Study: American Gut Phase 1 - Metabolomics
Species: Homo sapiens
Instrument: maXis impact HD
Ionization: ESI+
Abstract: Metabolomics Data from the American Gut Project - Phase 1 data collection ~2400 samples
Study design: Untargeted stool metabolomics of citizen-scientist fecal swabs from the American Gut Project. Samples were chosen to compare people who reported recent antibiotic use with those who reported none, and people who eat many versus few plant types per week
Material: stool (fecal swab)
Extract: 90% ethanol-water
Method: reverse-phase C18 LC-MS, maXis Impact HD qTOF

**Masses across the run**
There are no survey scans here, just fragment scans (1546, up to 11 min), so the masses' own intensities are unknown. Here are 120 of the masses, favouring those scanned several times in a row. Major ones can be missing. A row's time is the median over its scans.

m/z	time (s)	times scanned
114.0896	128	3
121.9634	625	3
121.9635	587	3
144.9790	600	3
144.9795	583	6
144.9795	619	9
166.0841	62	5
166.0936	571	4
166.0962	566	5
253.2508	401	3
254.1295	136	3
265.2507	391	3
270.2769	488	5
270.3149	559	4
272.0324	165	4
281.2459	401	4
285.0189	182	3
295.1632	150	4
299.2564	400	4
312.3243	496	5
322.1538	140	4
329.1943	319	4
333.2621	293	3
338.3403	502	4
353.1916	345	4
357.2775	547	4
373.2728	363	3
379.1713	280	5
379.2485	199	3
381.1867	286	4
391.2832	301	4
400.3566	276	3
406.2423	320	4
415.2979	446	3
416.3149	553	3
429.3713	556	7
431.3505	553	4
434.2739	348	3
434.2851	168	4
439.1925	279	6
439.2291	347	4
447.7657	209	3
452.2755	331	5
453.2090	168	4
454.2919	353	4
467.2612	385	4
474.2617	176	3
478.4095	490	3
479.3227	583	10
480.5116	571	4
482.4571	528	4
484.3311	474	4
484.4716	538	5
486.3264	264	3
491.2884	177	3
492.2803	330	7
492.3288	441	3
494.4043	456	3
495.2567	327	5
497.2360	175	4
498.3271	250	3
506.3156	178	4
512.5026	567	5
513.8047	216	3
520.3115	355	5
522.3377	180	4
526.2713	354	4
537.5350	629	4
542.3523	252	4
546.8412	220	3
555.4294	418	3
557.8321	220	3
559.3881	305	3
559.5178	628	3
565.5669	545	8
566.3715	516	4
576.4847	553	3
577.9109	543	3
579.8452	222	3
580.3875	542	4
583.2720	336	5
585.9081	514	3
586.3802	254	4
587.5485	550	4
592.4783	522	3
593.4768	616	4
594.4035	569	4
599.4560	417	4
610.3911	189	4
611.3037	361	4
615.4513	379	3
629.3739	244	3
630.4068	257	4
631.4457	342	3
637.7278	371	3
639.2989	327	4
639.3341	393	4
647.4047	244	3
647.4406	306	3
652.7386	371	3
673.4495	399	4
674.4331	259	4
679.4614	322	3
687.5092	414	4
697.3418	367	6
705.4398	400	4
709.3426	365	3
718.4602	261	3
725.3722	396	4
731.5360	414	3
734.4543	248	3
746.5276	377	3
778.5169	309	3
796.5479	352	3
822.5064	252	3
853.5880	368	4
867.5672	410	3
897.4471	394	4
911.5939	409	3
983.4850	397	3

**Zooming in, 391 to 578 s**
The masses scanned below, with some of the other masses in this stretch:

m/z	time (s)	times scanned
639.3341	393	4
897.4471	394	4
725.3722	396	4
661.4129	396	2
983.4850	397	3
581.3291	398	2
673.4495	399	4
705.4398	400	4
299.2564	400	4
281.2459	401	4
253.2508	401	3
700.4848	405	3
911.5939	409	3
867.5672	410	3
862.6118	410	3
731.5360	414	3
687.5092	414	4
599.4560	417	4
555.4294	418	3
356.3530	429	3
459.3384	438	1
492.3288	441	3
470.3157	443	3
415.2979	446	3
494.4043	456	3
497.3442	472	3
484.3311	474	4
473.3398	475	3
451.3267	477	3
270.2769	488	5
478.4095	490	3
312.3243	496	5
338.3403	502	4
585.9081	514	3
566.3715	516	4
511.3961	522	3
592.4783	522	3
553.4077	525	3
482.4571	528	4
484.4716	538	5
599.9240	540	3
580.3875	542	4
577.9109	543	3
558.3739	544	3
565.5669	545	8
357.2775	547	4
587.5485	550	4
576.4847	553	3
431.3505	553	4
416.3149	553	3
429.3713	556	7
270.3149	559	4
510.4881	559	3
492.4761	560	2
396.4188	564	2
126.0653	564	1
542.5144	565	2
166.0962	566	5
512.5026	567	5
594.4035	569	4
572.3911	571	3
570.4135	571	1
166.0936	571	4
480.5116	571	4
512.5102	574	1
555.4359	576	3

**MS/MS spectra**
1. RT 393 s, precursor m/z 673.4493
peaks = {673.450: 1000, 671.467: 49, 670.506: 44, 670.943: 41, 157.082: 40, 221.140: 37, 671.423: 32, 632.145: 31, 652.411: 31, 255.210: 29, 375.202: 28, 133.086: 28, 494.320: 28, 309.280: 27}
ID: Ion formula probably C36H65O11+. This scan alone may not settle the call.

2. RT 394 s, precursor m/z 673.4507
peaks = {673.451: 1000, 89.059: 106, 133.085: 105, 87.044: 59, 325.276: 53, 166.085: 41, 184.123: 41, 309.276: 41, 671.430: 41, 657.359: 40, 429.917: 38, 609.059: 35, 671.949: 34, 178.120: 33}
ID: Ion formula probably C36H65O11+. This scan alone may not settle the call.

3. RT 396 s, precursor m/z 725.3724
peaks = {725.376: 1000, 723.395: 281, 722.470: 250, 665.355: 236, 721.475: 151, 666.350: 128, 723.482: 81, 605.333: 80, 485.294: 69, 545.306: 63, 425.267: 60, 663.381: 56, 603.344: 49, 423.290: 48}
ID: Ion formula probably C35H58NaO14+. This scan alone may not settle the call.

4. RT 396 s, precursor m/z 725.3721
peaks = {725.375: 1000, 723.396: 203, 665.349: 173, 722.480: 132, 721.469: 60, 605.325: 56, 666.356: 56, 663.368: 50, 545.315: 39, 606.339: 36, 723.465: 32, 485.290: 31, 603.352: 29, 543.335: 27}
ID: Ion formula probably C35H58NaO14+. This scan alone may not settle the call.

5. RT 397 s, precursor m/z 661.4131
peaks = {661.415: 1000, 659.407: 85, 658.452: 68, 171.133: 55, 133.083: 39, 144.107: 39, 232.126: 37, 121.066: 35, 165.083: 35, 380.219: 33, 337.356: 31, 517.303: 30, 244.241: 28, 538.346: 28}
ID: Ion formula probably C34H61O12+. This scan alone may not settle the call.

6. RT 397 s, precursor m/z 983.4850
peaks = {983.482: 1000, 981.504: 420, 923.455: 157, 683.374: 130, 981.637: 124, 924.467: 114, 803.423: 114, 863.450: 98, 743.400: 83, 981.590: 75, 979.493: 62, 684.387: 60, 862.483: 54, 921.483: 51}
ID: Ion formula probably C47H76NaO20+. This scan alone may not settle the call.

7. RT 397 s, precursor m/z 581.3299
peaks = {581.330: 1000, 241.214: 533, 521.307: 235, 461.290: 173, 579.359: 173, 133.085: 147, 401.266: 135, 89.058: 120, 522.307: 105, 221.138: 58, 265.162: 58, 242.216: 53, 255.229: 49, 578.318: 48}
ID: Ion formula probably C31H49O10+. This scan alone may not settle the call.

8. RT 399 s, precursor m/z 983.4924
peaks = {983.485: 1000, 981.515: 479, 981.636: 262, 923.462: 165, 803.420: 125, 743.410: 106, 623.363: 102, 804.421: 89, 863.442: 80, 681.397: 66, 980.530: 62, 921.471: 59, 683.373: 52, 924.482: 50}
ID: No annotation.

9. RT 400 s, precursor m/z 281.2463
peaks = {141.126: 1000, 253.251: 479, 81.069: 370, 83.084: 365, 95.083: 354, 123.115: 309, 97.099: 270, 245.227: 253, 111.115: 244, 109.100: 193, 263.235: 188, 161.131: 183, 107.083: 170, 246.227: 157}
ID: Ion formula C18H33O2+; adduct and structure open. This scan alone may not settle the call. Much of the strong signal is not assigned to this ion.

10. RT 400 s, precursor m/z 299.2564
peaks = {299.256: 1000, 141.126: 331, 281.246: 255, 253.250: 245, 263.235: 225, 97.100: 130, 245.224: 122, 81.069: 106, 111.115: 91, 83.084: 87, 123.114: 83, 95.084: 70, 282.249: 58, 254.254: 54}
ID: Ion formula C18H35O3+; adduct and structure open. This scan alone may not settle the call.

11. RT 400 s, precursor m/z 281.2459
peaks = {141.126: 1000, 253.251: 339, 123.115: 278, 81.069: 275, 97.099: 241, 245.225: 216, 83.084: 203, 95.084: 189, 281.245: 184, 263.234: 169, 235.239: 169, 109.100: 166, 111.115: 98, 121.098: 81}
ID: Ion formula C18H33O2+; adduct and structure open. This scan alone may not settle the call. Much of the strong signal is not assigned to this ion.

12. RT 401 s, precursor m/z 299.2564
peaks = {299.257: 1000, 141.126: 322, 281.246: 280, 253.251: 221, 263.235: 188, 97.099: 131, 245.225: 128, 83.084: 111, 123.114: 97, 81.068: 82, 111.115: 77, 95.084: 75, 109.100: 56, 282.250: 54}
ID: Ion formula C18H35O3+; adduct and structure open. This scan alone may not settle the call.

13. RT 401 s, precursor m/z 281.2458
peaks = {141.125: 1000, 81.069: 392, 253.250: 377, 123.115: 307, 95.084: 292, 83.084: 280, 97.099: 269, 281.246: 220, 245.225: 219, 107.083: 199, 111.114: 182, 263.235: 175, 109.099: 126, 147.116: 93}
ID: Ion formula probably C18H33O2+. This scan alone may not settle the call. Much of the strong signal is not assigned to this ion.

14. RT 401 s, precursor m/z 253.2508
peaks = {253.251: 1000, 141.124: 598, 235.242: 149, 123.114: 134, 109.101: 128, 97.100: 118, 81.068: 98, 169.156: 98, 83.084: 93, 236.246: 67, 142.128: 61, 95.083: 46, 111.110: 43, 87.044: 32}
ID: Ion formula C17H33O+; adduct and structure open. This scan alone may not settle the call.

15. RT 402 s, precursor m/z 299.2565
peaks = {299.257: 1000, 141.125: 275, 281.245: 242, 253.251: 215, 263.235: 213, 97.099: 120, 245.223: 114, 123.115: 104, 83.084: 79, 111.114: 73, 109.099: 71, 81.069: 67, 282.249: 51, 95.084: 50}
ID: Ion formula C18H35O3+; adduct and structure open. This scan alone may not settle the call.

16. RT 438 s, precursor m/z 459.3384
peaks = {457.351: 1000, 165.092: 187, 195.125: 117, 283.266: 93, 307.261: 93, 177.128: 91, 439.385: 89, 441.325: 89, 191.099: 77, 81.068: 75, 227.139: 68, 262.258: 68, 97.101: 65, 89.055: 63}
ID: Low-mass fragments fit 97.101 C7H13+.

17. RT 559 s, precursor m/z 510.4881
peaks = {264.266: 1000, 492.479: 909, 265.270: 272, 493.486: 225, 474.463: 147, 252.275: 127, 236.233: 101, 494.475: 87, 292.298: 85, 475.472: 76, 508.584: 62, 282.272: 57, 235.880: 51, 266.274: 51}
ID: Likely the lipid Cer 32:1;O2 (C32H63NO3, [M+H]+). This scan alone may not settle the call. Estimated probability 0.70.
Peak formulas, by exact mass:
  492.479: C32H62NO2+ loss of H2O
  474.463: C32H60NO+ loss of 2 H2O
  292.298: C20H38N+
  264.266: C18H34N+

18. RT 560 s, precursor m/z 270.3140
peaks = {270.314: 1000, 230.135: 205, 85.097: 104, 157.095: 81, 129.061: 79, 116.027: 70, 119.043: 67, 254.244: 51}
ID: Ion formula C18H40N+; adduct and structure open. This scan alone may not settle the call.

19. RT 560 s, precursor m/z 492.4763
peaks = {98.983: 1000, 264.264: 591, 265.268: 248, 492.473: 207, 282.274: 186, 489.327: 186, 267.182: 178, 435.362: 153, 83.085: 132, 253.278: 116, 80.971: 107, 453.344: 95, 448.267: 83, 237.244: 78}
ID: Elutes with scan 17, and the two masses fit one molecule, C32H63NO3, as [M+H]+ there and [M+H-H2O]+ here. The ion is then C32H62NO2+.

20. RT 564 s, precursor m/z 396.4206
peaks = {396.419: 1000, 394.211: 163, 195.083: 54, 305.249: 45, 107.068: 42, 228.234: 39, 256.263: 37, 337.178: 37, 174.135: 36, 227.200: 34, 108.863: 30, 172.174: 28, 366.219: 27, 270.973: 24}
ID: Ion formula probably C26H54NO+. This scan alone may not settle the call.

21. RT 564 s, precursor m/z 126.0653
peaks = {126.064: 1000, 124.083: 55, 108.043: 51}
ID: Ion formula probably C5H8N3O+. This scan alone may not settle the call.

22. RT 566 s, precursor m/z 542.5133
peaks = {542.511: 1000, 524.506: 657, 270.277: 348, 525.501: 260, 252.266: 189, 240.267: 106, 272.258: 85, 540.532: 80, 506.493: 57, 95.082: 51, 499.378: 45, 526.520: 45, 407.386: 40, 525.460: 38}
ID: Ion formula C33H68NO4+; adduct and structure open. This scan alone may not settle the call.

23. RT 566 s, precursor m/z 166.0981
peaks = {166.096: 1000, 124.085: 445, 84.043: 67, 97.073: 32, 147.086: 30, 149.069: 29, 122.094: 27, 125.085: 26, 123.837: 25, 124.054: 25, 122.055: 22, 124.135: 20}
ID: Ion formula C8H12N3O+; adduct and structure open. This scan alone may not settle the call.

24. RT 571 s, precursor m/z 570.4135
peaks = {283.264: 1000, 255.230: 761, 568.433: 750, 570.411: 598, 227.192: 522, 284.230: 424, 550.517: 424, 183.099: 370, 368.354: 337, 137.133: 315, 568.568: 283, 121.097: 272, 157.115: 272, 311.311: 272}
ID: Low-mass fragments fit 137.133 C10H17+, 121.097 C4H13N2O2+.

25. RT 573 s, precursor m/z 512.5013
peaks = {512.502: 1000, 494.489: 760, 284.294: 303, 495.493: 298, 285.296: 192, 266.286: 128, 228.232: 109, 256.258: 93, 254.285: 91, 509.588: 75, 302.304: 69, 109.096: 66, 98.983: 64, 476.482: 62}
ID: Ion formula C32H66NO3+; adduct and structure open. This scan alone may not settle the call.

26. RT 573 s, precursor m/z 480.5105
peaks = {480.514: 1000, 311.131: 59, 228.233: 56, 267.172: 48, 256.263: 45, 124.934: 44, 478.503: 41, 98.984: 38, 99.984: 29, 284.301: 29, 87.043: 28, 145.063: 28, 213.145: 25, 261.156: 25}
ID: Ion formula probably C32H66NO+. This scan alone may not settle the call.

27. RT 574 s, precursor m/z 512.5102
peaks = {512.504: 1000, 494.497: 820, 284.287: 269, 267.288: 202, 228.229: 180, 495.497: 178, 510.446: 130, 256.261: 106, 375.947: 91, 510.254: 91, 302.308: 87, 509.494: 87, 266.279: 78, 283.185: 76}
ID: Mass differences fit H2O to 494.497.

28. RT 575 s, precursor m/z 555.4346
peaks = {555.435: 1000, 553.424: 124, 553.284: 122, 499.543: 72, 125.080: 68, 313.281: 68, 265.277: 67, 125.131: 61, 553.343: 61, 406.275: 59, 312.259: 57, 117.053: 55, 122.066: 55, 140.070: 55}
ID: Low-mass fragments fit 125.131 C9H17+.

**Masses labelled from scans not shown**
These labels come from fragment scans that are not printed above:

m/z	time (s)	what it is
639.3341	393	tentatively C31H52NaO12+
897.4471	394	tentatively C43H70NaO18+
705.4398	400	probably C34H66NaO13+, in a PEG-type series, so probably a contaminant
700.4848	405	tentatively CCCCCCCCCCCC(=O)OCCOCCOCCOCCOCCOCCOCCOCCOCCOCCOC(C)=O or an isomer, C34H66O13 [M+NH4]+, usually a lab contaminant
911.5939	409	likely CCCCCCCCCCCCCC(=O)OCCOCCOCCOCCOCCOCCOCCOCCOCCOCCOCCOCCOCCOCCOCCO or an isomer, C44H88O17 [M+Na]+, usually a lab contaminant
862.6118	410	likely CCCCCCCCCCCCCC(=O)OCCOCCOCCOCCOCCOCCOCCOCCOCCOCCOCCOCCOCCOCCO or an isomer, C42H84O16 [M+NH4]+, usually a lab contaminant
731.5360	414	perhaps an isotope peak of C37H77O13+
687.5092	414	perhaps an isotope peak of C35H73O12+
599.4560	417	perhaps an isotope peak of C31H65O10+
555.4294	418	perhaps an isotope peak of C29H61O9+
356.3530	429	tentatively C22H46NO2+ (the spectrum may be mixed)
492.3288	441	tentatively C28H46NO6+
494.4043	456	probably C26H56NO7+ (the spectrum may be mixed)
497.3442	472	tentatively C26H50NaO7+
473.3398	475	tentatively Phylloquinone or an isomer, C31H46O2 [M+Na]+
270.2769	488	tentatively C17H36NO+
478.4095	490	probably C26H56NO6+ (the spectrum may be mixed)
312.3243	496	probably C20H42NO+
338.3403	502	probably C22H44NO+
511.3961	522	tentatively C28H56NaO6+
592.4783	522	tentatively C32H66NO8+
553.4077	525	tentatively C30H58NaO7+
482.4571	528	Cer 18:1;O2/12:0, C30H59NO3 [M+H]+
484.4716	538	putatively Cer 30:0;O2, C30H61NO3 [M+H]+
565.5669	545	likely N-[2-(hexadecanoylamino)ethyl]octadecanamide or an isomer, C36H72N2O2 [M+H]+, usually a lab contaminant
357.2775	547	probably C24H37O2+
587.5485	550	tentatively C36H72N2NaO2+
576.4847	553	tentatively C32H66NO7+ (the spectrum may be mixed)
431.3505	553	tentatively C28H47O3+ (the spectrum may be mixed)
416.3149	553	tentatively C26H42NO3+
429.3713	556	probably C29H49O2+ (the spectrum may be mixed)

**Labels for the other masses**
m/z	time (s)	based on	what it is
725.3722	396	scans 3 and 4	tentatively C35H58NaO14+
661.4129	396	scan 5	tentatively C34H61O12+, in a PEG-type series, so probably a contaminant
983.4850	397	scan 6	tentatively C47H76NaO20+
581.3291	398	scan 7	tentatively C31H49O10+
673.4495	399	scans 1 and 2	tentatively C36H65O11+
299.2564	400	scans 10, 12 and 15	probably C18H35O3+
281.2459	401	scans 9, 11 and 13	probably C18H33O2+ (the spectrum may be mixed)
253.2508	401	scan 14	probably C17H33O+
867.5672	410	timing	probably [M+Na]+ of the molecule that gives 862.6118 (C42H84O16), usually a lab contaminant
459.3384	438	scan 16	unknown
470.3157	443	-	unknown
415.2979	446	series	likely a PEG-type polymer or detergent, one of a series 44.026 Da apart in neutral mass
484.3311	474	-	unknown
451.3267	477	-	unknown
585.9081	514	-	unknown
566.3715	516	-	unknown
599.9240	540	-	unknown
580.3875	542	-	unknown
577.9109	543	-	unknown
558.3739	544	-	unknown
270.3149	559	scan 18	probably C18H40N+
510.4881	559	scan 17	likely Cer 32:1;O2, C32H63NO3 [M+H]+
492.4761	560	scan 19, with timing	probably [M+H-H2O]+ of the molecule that gives 510.4881 (likely Cer 32:1;O2)
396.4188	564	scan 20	tentatively C26H54NO+
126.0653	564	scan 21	tentatively C5H8N3O+
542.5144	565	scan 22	probably C33H68NO4+
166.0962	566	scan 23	probably C8H12N3O+
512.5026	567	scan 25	probably C32H66NO3+
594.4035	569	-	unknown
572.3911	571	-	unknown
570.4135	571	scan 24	unknown
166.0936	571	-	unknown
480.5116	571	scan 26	tentatively C32H66NO+
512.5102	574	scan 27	unknown
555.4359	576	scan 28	unknown

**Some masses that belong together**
- At 410 s, 2 masses probably come from one molecule, likely CCCCCCCCCCCCCC(=O)OCCOCCOCCOCCOCCOCCOCCOCCOCCOCCOCCOCCOCCOCCO or an isomer (C42H84O16), usually a lab contaminant: 862.6118 [M+NH4]+ and 867.5672 [M+Na]+.
- At 559 s, 2 masses probably come from one molecule, likely Cer 32:1;O2 (C32H63NO3): 510.4881 [M+H]+ and 492.4761 [M+H-H2O]+.